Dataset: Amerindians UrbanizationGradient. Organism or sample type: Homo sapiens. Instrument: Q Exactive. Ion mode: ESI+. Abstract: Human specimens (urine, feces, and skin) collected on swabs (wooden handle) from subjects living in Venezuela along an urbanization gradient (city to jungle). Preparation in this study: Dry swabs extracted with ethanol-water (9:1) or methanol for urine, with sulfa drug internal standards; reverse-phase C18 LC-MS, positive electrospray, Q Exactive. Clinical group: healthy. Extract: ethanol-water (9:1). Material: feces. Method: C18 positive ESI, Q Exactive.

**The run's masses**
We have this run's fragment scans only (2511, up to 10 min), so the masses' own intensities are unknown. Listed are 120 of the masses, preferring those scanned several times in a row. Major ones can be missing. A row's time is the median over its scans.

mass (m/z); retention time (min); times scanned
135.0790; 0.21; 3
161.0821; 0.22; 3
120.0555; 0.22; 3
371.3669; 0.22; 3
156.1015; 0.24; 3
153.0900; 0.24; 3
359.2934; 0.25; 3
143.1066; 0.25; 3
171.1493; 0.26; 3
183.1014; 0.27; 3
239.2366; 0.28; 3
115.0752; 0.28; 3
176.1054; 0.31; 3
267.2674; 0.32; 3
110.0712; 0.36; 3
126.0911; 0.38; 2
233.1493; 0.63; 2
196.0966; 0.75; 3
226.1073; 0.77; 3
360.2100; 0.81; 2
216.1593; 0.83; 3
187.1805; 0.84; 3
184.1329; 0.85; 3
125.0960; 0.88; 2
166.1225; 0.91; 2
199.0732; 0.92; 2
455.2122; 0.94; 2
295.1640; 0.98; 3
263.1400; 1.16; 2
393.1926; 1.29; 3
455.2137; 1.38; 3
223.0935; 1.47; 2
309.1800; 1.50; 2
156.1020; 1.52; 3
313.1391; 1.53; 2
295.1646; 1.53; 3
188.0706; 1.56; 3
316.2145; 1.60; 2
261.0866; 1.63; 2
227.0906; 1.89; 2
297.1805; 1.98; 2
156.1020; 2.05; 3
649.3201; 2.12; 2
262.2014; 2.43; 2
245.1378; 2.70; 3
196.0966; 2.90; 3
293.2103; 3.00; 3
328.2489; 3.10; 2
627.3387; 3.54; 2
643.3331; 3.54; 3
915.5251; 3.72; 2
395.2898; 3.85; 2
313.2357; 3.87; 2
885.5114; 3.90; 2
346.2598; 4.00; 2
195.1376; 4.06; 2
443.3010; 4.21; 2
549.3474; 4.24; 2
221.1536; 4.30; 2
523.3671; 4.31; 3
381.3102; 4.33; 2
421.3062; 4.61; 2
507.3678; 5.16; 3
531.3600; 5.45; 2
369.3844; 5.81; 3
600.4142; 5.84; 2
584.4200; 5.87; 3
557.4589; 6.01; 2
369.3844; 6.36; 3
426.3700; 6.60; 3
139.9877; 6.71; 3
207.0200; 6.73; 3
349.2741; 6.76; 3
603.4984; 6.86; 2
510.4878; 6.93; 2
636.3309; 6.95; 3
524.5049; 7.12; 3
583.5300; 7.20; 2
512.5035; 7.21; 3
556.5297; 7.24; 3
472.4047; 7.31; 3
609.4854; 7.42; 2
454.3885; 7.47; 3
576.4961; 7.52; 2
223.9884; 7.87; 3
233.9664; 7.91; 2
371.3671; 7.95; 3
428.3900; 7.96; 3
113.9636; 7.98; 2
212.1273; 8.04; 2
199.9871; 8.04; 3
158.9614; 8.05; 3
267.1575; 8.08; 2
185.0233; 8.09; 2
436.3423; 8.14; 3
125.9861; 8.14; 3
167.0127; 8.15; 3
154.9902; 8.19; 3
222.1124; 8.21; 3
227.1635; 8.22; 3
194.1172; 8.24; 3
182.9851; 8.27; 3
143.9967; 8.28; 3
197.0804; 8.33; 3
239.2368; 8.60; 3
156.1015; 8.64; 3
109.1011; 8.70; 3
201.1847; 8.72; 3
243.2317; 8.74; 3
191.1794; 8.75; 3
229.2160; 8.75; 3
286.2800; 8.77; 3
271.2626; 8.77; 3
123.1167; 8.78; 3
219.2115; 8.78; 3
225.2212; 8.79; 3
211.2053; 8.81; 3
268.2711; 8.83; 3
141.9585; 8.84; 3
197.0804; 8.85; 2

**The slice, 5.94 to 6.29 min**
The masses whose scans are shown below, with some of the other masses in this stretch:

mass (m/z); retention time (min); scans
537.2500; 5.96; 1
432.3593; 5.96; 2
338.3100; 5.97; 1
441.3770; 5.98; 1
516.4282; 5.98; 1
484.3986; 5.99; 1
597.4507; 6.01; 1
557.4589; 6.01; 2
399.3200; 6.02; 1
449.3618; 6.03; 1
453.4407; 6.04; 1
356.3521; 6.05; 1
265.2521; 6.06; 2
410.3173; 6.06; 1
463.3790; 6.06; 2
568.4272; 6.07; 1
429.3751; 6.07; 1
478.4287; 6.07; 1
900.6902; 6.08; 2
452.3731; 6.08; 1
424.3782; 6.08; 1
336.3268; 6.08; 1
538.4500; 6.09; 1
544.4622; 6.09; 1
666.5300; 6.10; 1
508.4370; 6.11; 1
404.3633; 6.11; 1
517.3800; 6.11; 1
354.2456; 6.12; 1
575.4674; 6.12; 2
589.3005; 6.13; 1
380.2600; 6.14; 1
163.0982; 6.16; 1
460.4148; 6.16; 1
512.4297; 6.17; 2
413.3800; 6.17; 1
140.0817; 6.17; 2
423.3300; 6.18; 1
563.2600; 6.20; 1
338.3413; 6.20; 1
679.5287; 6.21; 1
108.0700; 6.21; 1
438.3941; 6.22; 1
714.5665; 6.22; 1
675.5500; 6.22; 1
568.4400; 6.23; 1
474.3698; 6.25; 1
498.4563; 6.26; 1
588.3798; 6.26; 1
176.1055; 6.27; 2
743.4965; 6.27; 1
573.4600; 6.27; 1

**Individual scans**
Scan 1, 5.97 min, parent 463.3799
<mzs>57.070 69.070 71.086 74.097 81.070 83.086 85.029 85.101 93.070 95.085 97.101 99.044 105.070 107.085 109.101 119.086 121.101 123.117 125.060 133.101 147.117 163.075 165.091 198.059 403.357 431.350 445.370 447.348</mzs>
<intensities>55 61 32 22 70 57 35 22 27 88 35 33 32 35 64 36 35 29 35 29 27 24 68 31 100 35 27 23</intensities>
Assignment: Likely formula C29H50O4 ([M+H]+, ion C29H51O4+).
Peaks: m/z 447.348 C28H47O4+ (CH4 lost) | m/z 445.370 C29H49O3+ (H2O lost) | m/z 431.350 C28H47O3+ (CH4O lost) | m/z 403.357 C27H47O2+ (C2H4O2 lost) | m/z 165.091 C10H13O2+ | m/z 163.075 C10H11O2+ | m/z 147.117 C11H15+ | m/z 133.101 C10H13+ | m/z 125.060 C7H9O2+ | m/z 123.117 C9H15+ | m/z 119.086 C9H11+ | m/z 109.101 C8H13+ | m/z 107.085 C8H11+ | m/z 105.070 C8H9+ | m/z 99.044 C5H7O2+ | m/z 97.101 C7H13+ | m/z 95.085 C7H11+ | m/z 93.070 C7H9+ | m/z 85.101 C6H13+ | m/z 85.029 C4H5O2+ | m/z 83.086 C6H11+ | m/z 81.070 C6H9+ | m/z 71.086 C5H11+ | m/z 69.070 C5H9+ | m/z 57.070 C4H9+

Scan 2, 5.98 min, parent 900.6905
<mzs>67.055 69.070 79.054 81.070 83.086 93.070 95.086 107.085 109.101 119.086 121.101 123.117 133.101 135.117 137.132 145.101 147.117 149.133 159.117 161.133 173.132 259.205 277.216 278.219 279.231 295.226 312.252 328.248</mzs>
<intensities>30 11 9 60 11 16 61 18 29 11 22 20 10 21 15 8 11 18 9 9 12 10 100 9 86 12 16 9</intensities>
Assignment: Fragments with one fitting formula: 173.132 C13H17+, 161.133 C12H17+, 159.117 C12H15+, 149.133 C11H17+, 147.117 C11H15+, 145.101 C11H13+, 137.132 C10H17+, 133.101 C10H13+, 123.117 C9H15+, 119.086 C9H11+, 109.101 C8H13+, 107.085 C8H11+, 95.086 C7H11+, 93.070 C7H9+, 83.086 C6H11+, 81.070 C6H9+, 79.054 C6H7+, 69.070 C5H9+, 67.055 C5H7+.

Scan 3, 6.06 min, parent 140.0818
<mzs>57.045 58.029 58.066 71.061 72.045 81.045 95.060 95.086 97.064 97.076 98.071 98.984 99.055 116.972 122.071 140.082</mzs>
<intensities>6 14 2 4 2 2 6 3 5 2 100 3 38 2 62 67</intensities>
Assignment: Ion formula C6H10N3O+; adduct and structure open. Likely class: Organonitrogen compounds.
Peaks: m/z 140.082 C6H10N3O+ (precursor) | m/z 122.071 C6H8N3+ (H2O lost) | m/z 99.055 C4H7N2O+ (C2H3N lost) | m/z 98.071 C4H8N3+ (C2H2O lost) | m/z 95.060 C5H7N2+ (CH3NO lost) | m/z 58.029 C2H4NO+ (C4H6N2 lost) | m/z 57.045 C2H5N2+ (C4H5NO lost)

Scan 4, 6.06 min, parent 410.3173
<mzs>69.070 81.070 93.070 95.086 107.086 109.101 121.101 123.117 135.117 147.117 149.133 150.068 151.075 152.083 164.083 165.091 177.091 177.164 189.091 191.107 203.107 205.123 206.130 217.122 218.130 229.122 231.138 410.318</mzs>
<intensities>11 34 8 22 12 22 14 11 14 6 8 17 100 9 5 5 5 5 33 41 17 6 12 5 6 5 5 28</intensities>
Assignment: Level 3: related to the [M]+ ion of delta-Tocotrienol, CC(C)=CCCC(C)=CCCC(C)=CCCC1(C)CCc2cc(O)cc(C)c2O1, with +CH2 (+14.0157 Da). Ion formula C28H42O2+. Probably one more CH2 (methylated form or homolog); the site is not known. The link is tentative.
Peaks: m/z 410.318 C28H42O2+ (precursor) | m/z 217.122 C14H17O2+ (C14H25 lost) | m/z 206.130 C13H18O2+• | m/z 203.107 C13H15O2+ | m/z 191.107 C12H15O2+ | m/z 189.091 C12H13O2+ | m/z 177.091 C11H13O2+ | m/z 151.075 C9H11O2+ | m/z 149.133 C11H17+ | m/z 123.117 C9H15+ | m/z 109.101 C8H13+ | m/z 107.086 C8H11+ | m/z 95.086 C7H11+ | m/z 93.070 C7H9+ | m/z 81.070 C6H9+ | m/z 69.070 C5H9+

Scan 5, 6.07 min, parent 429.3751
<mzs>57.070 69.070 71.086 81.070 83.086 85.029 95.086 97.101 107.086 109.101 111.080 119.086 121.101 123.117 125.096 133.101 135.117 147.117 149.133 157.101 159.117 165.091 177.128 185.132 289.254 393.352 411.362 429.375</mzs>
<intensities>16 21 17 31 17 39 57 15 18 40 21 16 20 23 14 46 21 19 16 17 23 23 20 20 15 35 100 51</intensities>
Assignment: Likely formula C29H48O2 ([M+H]+, ion C29H49O2+). Likely class: Steroids and steroid derivatives.
Peaks: m/z 429.375 C29H49O2+ (precursor) | m/z 411.362 C29H47O+ (H2O lost) | m/z 393.352 C29H45+ (2 H2O lost) | m/z 289.254 C20H33O+ (C9H16O lost) | m/z 185.132 C14H17+ | m/z 177.128 C12H17O+ | m/z 165.091 C10H13O2+ | m/z 159.117 C12H15+ | m/z 157.101 C12H13+ | m/z 149.133 C11H17+ | m/z 147.117 C11H15+ | m/z 133.101 C10H13+ | m/z 125.096 C8H13O+ | m/z 123.117 C9H15+ | m/z 119.086 C9H11+ | m/z 111.080 C7H11O+ | m/z 109.101 C8H13+ | m/z 107.086 C8H11+ | m/z 97.101 C7H13+ | m/z 95.086 C7H11+ | m/z 85.029 C4H5O2+ | m/z 83.086 C6H11+ | m/z 81.070 C6H9+ | m/z 71.086 C5H11+ | m/z 69.070 C5H9+ | m/z 57.070 C4H9+

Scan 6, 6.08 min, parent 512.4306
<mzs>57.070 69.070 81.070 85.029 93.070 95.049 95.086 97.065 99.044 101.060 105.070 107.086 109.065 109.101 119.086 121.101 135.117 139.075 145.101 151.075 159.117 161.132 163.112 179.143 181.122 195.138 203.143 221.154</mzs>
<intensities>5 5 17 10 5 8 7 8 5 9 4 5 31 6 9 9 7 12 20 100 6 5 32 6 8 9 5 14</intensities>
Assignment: Likely formula C30H54O5 ([M+NH4]+, ion C30H58NO5+). This scan alone may not settle the call.
Peaks: m/z 221.154 C14H21O2+ | m/z 203.143 C14H19O+ | m/z 195.138 C12H19O2+ | m/z 181.122 C11H17O2+ | m/z 179.143 C12H19O+ | m/z 163.112 C11H15O+ | m/z 161.132 C12H17+ | m/z 159.117 C12H15+ | m/z 151.075 C9H11O2+ | m/z 145.101 C11H13+ | m/z 139.075 C8H11O2+ | m/z 119.086 C9H11+ | m/z 109.101 C8H13+ | m/z 109.065 C7H9O+ | m/z 107.086 C8H11+ | m/z 105.070 C8H9+ | m/z 101.060 C5H9O2+ | m/z 99.044 C5H7O2+ | m/z 97.065 C6H9O+ | m/z 95.086 C7H11+ | m/z 95.049 C6H7O+ | m/z 93.070 C7H9+ | m/z 85.029 C4H5O2+ | m/z 81.070 C6H9+ | m/z 69.070 C5H9+ | m/z 57.070 C4H9+

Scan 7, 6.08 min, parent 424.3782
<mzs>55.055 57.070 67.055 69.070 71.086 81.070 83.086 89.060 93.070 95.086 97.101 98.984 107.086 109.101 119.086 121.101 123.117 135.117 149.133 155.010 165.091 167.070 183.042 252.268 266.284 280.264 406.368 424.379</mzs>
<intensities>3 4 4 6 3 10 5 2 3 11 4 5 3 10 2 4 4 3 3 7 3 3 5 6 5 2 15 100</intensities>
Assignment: Ion formula C26H50NO3+; adduct and structure open.
Peaks: m/z 424.379 C26H50NO3+ (precursor) | m/z 406.368 C26H48NO2+ (H2O lost) | m/z 280.264 C18H34NO+ (C8H16O2 lost) | m/z 266.284 C18H36N+ (C8H14O3 lost) | m/z 252.268 C17H34N+ (C9H16O3 lost) | m/z 167.070 C9H11O3+ | m/z 165.091 C10H13O2+ | m/z 149.133 C11H17+ | m/z 123.117 C9H15+ | m/z 119.086 C9H11+ | m/z 109.101 C8H13+ | m/z 107.086 C8H11+ | m/z 97.101 C7H13+ | m/z 95.086 C7H11+ | m/z 93.070 C7H9+ | m/z 83.086 C6H11+ | m/z 81.070 C6H9+ | m/z 71.086 C5H11+ | m/z 69.070 C5H9+ | m/z 67.055 C5H7+ | m/z 57.070 C4H9+ | m/z 55.055 C4H7+

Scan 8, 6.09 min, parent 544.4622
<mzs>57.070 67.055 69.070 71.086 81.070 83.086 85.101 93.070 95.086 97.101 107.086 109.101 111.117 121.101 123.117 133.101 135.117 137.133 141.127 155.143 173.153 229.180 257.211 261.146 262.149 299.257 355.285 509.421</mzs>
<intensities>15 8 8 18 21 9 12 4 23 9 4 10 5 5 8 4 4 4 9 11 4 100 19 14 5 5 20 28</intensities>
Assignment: Ion formula probably C31H62NO6+.
Peaks: m/z 509.421 C31H57O5+ (H2O + NH3 lost) | m/z 355.285 C21H39O4+ (C10H23NO2 lost) | m/z 299.257 C18H35O3+ | m/z 257.211 C15H29O3+ | m/z 229.180 C13H25O3+ | m/z 155.143 C10H19O+ | m/z 141.127 C9H17O+ | m/z 137.133 C10H17+ | m/z 133.101 C10H13+ | m/z 123.117 C9H15+ | m/z 111.117 C8H15+ | m/z 109.101 C8H13+ | m/z 107.086 C8H11+ | m/z 97.101 C7H13+ | m/z 95.086 C7H11+ | m/z 93.070 C7H9+ | m/z 85.101 C6H13+ | m/z 83.086 C6H11+ | m/z 81.070 C6H9+ | m/z 71.086 C5H11+ | m/z 69.070 C5H9+ | m/z 67.055 C5H7+ | m/z 57.070 C4H9+

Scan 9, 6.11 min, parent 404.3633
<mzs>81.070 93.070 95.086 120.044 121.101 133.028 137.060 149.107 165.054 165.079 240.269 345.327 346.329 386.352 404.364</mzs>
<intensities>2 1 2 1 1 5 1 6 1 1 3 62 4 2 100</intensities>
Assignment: Ion formula probably C25H46N3O+.
Peaks: m/z 404.364 C25H46N3O+ (precursor) | m/z 345.327 C23H41N2+ (C2H5NO lost) | m/z 240.269 C16H34N+ (C9H12N2O lost) | m/z 149.107 C9H13N2+

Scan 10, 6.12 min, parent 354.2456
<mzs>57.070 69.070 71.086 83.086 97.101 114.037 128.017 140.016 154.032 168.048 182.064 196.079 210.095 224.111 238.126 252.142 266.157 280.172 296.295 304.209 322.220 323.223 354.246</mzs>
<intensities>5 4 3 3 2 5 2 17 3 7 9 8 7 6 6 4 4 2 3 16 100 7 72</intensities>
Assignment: Likely formula C20H35NO2S ([M+H]+, ion C20H36NO2S+).
Peaks: m/z 354.246 C20H36NO2S+ (precursor) | m/z 322.220 C19H32NOS+ (CH4O lost) | m/z 304.209 C19H30NS+ | m/z 252.142 C14H22NOS+ (C6H14O lost) | m/z 238.126 C13H20NOS+ (C7H16O lost) | m/z 224.111 C12H18NOS+ (C8H18O lost) | m/z 210.095 C11H16NOS+ (C9H20O lost) | m/z 196.079 C10H14NOS+ (C10H22O lost) | m/z 182.064 C9H12NOS+ (C11H24O lost) | m/z 168.048 C8H10NOS+ (C12H26O lost) | m/z 140.016 C6H6NOS+ | m/z 114.037 C5H8NS+ | m/z 69.070 C5H9+ | m/z 57.070 C4H9+

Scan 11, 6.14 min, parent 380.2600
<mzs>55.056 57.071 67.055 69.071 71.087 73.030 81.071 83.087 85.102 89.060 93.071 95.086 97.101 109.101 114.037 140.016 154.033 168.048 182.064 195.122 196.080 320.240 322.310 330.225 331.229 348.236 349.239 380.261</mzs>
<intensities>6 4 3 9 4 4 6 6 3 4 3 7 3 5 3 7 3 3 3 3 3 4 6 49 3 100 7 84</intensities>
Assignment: Neutral losses: CH4O to 348.236. Fragments with one fitting formula: 95.086 C7H11+, 83.087 C6H11+, 81.071 C6H9+, 69.071 C5H9+, 55.056 C4H7+.

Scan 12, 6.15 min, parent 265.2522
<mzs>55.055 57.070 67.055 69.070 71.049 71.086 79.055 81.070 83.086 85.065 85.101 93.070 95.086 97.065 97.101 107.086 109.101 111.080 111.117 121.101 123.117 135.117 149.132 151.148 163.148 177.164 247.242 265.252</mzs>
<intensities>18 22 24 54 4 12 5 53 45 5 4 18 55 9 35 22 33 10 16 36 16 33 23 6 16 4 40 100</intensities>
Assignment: Ion formula C18H33O+; adduct and structure open. Likely class: Fatty Acyls.
Peaks: m/z 265.252 C18H33O+ (precursor) | m/z 247.242 C18H31+ (H2O lost) | m/z 177.164 C13H21+ (C5H12O lost) | m/z 163.148 C12H19+ (C6H14O lost) | m/z 151.148 C11H19+ (C7H14O lost) | m/z 149.132 C11H17+ (C7H16O lost) | m/z 123.117 C9H15+ (C9H18O lost) | m/z 111.117 C8H15+ (C10H18O lost) | m/z 111.080 C7H11O+ (C11H22 lost) | m/z 109.101 C8H13+ (C10H20O lost) | m/z 107.086 C8H11+ (C10H22O lost) | m/z 97.101 C7H13+ (C11H20O lost) | m/z 97.065 C6H9O+ (C12H24 lost) | m/z 95.086 C7H11+ (C11H22O lost) | m/z 93.070 C7H9+ (C11H24O lost) | m/z 85.101 C6H13+ (C12H20O lost) | m/z 85.065 C5H9O+ (C13H24 lost) | m/z 83.086 C6H11+ (C12H22O lost) | m/z 81.070 C6H9+ (C12H24O lost) | m/z 79.055 C6H7+ (C12H26O lost) | m/z 71.086 C5H11+ (C13H22O lost) | m/z 71.049 C4H7O+ (C14H26 lost) | m/z 69.070 C5H9+ (C13H24O lost) | m/z 67.055 C5H7+ (C13H26O lost) | m/z 57.070 C4H9+ | m/z 55.055 C4H7+

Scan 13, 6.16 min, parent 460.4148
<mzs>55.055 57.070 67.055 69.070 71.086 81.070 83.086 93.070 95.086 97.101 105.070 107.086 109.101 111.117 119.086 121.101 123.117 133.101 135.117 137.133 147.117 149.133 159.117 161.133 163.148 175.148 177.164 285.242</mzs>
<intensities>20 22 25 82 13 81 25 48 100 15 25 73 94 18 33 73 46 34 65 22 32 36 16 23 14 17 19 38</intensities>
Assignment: Likely formula C30H50O2 ([M+NH4]+, ion C30H54NO2+). Likely class: Prenol lipids.
Possible structures for C30H50O2 [M+NH4]+ (probability): diepoxysqualene, CC(=CCCC=C(C)CCC=C(C)CCC1OC1(C)C)CCC=C(C)CCC1OC1(C)C 0.20 | CC(=CCCC=C(C)CCC1OC1(C)C)CCC=C(C)CCC=C(C)CCC1OC1(C)C 0.03 | not listed 0.77
Peaks: m/z 177.164 C13H21+ | m/z 175.148 C13H19+ | m/z 163.148 C12H19+ | m/z 161.133 C12H17+ | m/z 159.117 C12H15+ | m/z 149.133 C11H17+ | m/z 147.117 C11H15+ | m/z 137.133 C10H17+ | m/z 133.101 C10H13+ | m/z 123.117 C9H15+ | m/z 119.086 C9H11+ | m/z 111.117 C8H15+ | m/z 109.101 C8H13+ | m/z 107.086 C8H11+ | m/z 105.070 C8H9+ | m/z 97.101 C7H13+ | m/z 95.086 C7H11+ | m/z 93.070 C7H9+ | m/z 83.086 C6H11+ | m/z 81.070 C6H9+ | m/z 71.086 C5H11+ | m/z 69.070 C5H9+ | m/z 67.055 C5H7+ | m/z 57.070 C4H9+ | m/z 55.055 C4H7+

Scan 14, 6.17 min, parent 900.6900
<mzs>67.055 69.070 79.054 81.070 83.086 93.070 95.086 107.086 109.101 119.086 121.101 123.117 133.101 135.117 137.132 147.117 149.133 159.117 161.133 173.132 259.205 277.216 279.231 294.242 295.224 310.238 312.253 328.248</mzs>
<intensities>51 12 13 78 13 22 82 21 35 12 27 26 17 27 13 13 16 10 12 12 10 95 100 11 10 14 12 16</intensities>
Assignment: Fragments with one fitting formula: 173.132 C13H17+, 161.133 C12H17+, 159.117 C12H15+, 149.133 C11H17+, 147.117 C11H15+, 137.132 C10H17+, 133.101 C10H13+, 123.117 C9H15+, 119.086 C9H11+, 109.101 C8H13+, 107.086 C8H11+, 95.086 C7H11+, 93.070 C7H9+, 83.086 C6H11+, 81.070 C6H9+, 79.054 C6H7+, 69.070 C5H9+, 67.055 C5H7+.

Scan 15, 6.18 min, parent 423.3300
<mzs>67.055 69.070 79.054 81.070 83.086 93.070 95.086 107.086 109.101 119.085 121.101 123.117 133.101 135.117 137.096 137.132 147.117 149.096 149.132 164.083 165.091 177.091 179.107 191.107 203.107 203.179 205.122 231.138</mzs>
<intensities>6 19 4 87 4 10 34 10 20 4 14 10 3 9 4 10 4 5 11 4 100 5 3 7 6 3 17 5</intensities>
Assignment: Formula candidates: C22H47O7+, score 0.56. If right, neutral C22H46O7, [M+H]+. Under C22H47O7+: assigned ions: 205.122 C13H17O2+, 191.107 C12H15O2+, 177.091 C11H13O2+, 165.091 C10H13O2+, 149.132 C11H17+, 149.096 C10H13O+, 137.132 C10H17+, 123.117 C9H15+, 119.085 C9H11+, 109.101 C8H13+, 107.086 C8H11+, 95.086 C7H11+, 93.070 C7H9+, 83.086 C6H11+, 81.070 C6H9+, 69.070 C5H9+, 67.055 C5H7+.

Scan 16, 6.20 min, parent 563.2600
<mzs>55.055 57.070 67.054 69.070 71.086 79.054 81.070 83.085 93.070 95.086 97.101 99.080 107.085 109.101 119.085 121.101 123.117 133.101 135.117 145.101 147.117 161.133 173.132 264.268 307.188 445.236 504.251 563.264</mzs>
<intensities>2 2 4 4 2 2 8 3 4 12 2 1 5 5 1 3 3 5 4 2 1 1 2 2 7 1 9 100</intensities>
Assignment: Fragments with one fitting formula: 161.133 C12H17+, 147.117 C11H15+, 145.101 C11H13+, 133.101 C10H13+, 123.117 C9H15+, 119.085 C9H11+, 109.101 C8H13+, 107.085 C8H11+, 97.101 C7H13+, 95.086 C7H11+, 93.070 C7H9+, 83.085 C6H11+, 81.070 C6H9+, 79.054 C6H7+, 71.086 C5H11+, 69.070 C5H9+, 67.054 C5H7+, 57.070 C4H9+, 55.055 C4H7+.

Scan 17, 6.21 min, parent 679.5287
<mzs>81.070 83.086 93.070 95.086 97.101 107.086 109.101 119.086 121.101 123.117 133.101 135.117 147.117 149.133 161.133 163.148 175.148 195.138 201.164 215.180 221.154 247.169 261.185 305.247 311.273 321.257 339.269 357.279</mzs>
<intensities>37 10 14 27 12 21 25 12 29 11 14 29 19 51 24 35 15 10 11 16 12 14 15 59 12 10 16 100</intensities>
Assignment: Ion formula probably C42H72NaO5+. This ion alone may not settle the call.
Peaks: m/z 247.169 C16H23O2+ | m/z 221.154 C14H21O2+ | m/z 215.180 C16H23+ | m/z 201.164 C15H21+ | m/z 195.138 C12H19O2+ | m/z 175.148 C13H19+ | m/z 163.148 C12H19+ | m/z 161.133 C12H17+ | m/z 149.133 C11H17+ | m/z 147.117 C11H15+ | m/z 133.101 C10H13+ | m/z 123.117 C9H15+ | m/z 119.086 C9H11+ | m/z 109.101 C8H13+ | m/z 107.086 C8H11+ | m/z 97.101 C7H13+ | m/z 95.086 C7H11+ | m/z 93.070 C7H9+ | m/z 83.086 C6H11+ | m/z 81.070 C6H9+

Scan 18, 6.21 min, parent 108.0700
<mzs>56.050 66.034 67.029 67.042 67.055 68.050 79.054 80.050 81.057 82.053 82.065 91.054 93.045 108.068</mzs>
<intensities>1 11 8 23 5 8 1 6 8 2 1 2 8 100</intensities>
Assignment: Fragments with one fitting formula: 80.050 C5H6N+, 68.050 C4H6N+, 67.055 C5H7+, 67.029 C3H3N2+, 66.034 C4H4N+.

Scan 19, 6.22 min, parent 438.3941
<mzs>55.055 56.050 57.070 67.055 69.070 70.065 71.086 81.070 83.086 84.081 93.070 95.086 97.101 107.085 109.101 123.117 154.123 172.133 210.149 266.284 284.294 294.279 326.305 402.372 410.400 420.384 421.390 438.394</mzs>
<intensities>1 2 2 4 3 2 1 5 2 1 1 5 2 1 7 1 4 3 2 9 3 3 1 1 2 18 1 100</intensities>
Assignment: Likely formula C27H51NO3 ([M+H]+, ion C27H52NO3+).
Peaks: m/z 438.394 C27H52NO3+ (precursor) | m/z 420.384 C27H50NO2+ (H2O lost) | m/z 410.400 C26H52NO2+ (CO lost) | m/z 402.372 C27H48NO+ (2 H2O lost) | m/z 326.305 C20H40NO2+ (C7H12O lost) | m/z 294.279 C19H36NO+ (C8H16O2 lost) | m/z 284.294 C18H38NO+ (C9H14O2 lost) | m/z 266.284 C18H36N+ (C9H16O3 lost) | m/z 210.149 C12H20NO2+ | m/z 172.133 C9H18NO2+ | m/z 154.123 C9H16NO+ | m/z 123.117 C9H15+ | m/z 109.101 C8H13+ | m/z 107.085 C8H11+ | m/z 97.101 C7H13+ | m/z 95.086 C7H11+ | m/z 93.070 C7H9+ | m/z 84.081 C5H10N+ | m/z 83.086 C6H11+ | m/z 81.070 C6H9+ | m/z 71.086 C5H11+ | m/z 70.065 C4H8N+ | m/z 69.070 C5H9+ | m/z 67.055 C5H7+ | m/z 57.070 C4H9+ | m/z 56.050 C3H6N+ | m/z 55.055 C4H7+

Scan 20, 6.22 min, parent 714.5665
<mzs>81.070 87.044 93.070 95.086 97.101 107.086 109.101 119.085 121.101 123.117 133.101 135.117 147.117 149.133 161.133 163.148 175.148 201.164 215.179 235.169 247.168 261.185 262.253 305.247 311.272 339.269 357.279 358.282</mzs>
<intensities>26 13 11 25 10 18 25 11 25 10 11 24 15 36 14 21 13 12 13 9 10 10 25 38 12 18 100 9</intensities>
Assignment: Ion formula probably C37H80NO11+. This scan alone may not settle the call.
Peaks: m/z 357.279 C24H37O2+ | m/z 339.269 C24H35O+ | m/z 311.272 C23H35+ | m/z 305.247 C20H33O2+ | m/z 262.253 C18H32N+ | m/z 261.185 C17H25O2+ | m/z 247.168 C16H23O2+ | m/z 235.169 C15H23O2+ | m/z 215.179 C16H23+ | m/z 201.164 C15H21+ | m/z 175.148 C13H19+ | m/z 163.148 C12H19+ | m/z 161.133 C12H17+ | m/z 149.133 C11H17+ | m/z 147.117 C11H15+ | m/z 133.101 C10H13+ | m/z 123.117 C9H15+ | m/z 119.085 C9H11+ | m/z 109.101 C8H13+ | m/z 107.086 C8H11+ | m/z 97.101 C7H13+ | m/z 95.086 C7H11+ | m/z 93.070 C7H9+ | m/z 87.044 C4H7O2+ | m/z 81.070 C6H9+

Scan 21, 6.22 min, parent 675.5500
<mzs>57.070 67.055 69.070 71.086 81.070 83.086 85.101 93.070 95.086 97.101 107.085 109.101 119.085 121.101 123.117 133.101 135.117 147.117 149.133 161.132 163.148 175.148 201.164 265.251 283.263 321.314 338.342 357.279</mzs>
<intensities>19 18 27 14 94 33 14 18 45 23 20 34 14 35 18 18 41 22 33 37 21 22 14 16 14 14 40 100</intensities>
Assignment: Ion formula probably C42H75O6+. This scan alone may not settle the call.
Peaks: m/z 357.279 C24H37O2+ | m/z 321.314 C22H41O+ | m/z 283.263 C18H35O2+ | m/z 201.164 C15H21+ | m/z 175.148 C13H19+ | m/z 163.148 C12H19+ | m/z 161.132 C12H17+ | m/z 149.133 C11H17+ | m/z 147.117 C11H15+ | m/z 133.101 C10H13+ | m/z 123.117 C9H15+ | m/z 119.085 C9H11+ | m/z 109.101 C8H13+ | m/z 107.085 C8H11+ | m/z 97.101 C7H13+ | m/z 95.086 C7H11+ | m/z 93.070 C7H9+ | m/z 85.101 C6H13+ | m/z 83.086 C6H11+ | m/z 81.070 C6H9+ | m/z 71.086 C5H11+ | m/z 69.070 C5H9+ | m/z 67.055 C5H7+ | m/z 57.070 C4H9+

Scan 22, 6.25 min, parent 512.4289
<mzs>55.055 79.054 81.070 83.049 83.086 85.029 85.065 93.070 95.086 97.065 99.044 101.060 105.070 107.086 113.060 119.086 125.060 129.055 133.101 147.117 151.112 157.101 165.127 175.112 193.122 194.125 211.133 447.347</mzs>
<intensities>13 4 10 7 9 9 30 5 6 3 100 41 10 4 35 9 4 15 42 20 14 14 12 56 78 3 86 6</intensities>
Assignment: Likely formula C30H54O5 ([M+NH4]+, ion C30H58NO5+).
Peaks: m/z 211.133 C12H19O3+ | m/z 193.122 C12H17O2+ | m/z 175.112 C12H15O+ | m/z 165.127 C11H17O+ | m/z 157.101 C12H13+ | m/z 151.112 C10H15O+ | m/z 147.117 C11H15+ | m/z 133.101 C10H13+ | m/z 129.055 C6H9O3+ | m/z 125.060 C7H9O2+ | m/z 119.086 C9H11+ | m/z 113.060 C6H9O2+ | m/z 105.070 C8H9+ | m/z 101.060 C5H9O2+ | m/z 99.044 C5H7O2+ | m/z 95.086 C7H11+ | m/z 93.070 C7H9+ | m/z 85.065 C5H9O+ | m/z 85.029 C4H5O2+ | m/z 83.086 C6H11+ | m/z 83.049 C5H7O+ | m/z 81.070 C6H9+ | m/z 79.054 C6H7+ | m/z 55.055 C4H7+

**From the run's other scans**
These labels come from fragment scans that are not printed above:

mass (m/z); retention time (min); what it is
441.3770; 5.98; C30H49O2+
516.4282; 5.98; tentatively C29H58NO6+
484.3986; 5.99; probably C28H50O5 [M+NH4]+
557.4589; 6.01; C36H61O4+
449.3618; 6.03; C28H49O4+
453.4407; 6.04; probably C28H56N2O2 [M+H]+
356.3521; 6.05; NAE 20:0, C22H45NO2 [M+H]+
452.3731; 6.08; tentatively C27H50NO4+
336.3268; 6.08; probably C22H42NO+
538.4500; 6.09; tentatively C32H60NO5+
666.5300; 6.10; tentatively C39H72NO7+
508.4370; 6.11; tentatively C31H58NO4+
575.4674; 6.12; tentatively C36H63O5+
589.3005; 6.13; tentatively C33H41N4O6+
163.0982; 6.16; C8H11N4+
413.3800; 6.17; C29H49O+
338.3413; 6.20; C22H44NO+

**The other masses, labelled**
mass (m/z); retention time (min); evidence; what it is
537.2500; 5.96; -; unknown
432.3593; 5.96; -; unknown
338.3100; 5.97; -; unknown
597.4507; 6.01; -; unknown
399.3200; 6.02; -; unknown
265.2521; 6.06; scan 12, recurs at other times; C18H33O+ (perhaps background, or a peak's tail)
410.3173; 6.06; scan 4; C28H42O2+
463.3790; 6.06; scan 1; probably C29H50O4 [M+H]+
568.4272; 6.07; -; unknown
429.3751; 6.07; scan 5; probably C29H48O2 [M+H]+
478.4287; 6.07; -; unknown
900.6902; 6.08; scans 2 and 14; unknown
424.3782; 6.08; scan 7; C26H50NO3+
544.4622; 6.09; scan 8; tentatively C31H62NO6+
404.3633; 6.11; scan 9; tentatively C25H46N3O+
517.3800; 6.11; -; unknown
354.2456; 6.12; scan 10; probably C20H35NO2S [M+H]+
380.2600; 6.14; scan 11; unknown
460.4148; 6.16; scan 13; probably C30H50O2 [M+NH4]+
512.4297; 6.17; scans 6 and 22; probably C30H54O5 [M+NH4]+
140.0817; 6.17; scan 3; C6H10N3O+
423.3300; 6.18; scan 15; unknown
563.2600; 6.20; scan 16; unknown
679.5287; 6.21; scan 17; tentatively C42H72NaO5+
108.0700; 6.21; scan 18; unknown
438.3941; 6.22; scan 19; probably C27H51NO3 [M+H]+
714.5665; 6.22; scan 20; tentatively C37H80NO11+
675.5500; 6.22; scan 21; tentatively C42H75O6+
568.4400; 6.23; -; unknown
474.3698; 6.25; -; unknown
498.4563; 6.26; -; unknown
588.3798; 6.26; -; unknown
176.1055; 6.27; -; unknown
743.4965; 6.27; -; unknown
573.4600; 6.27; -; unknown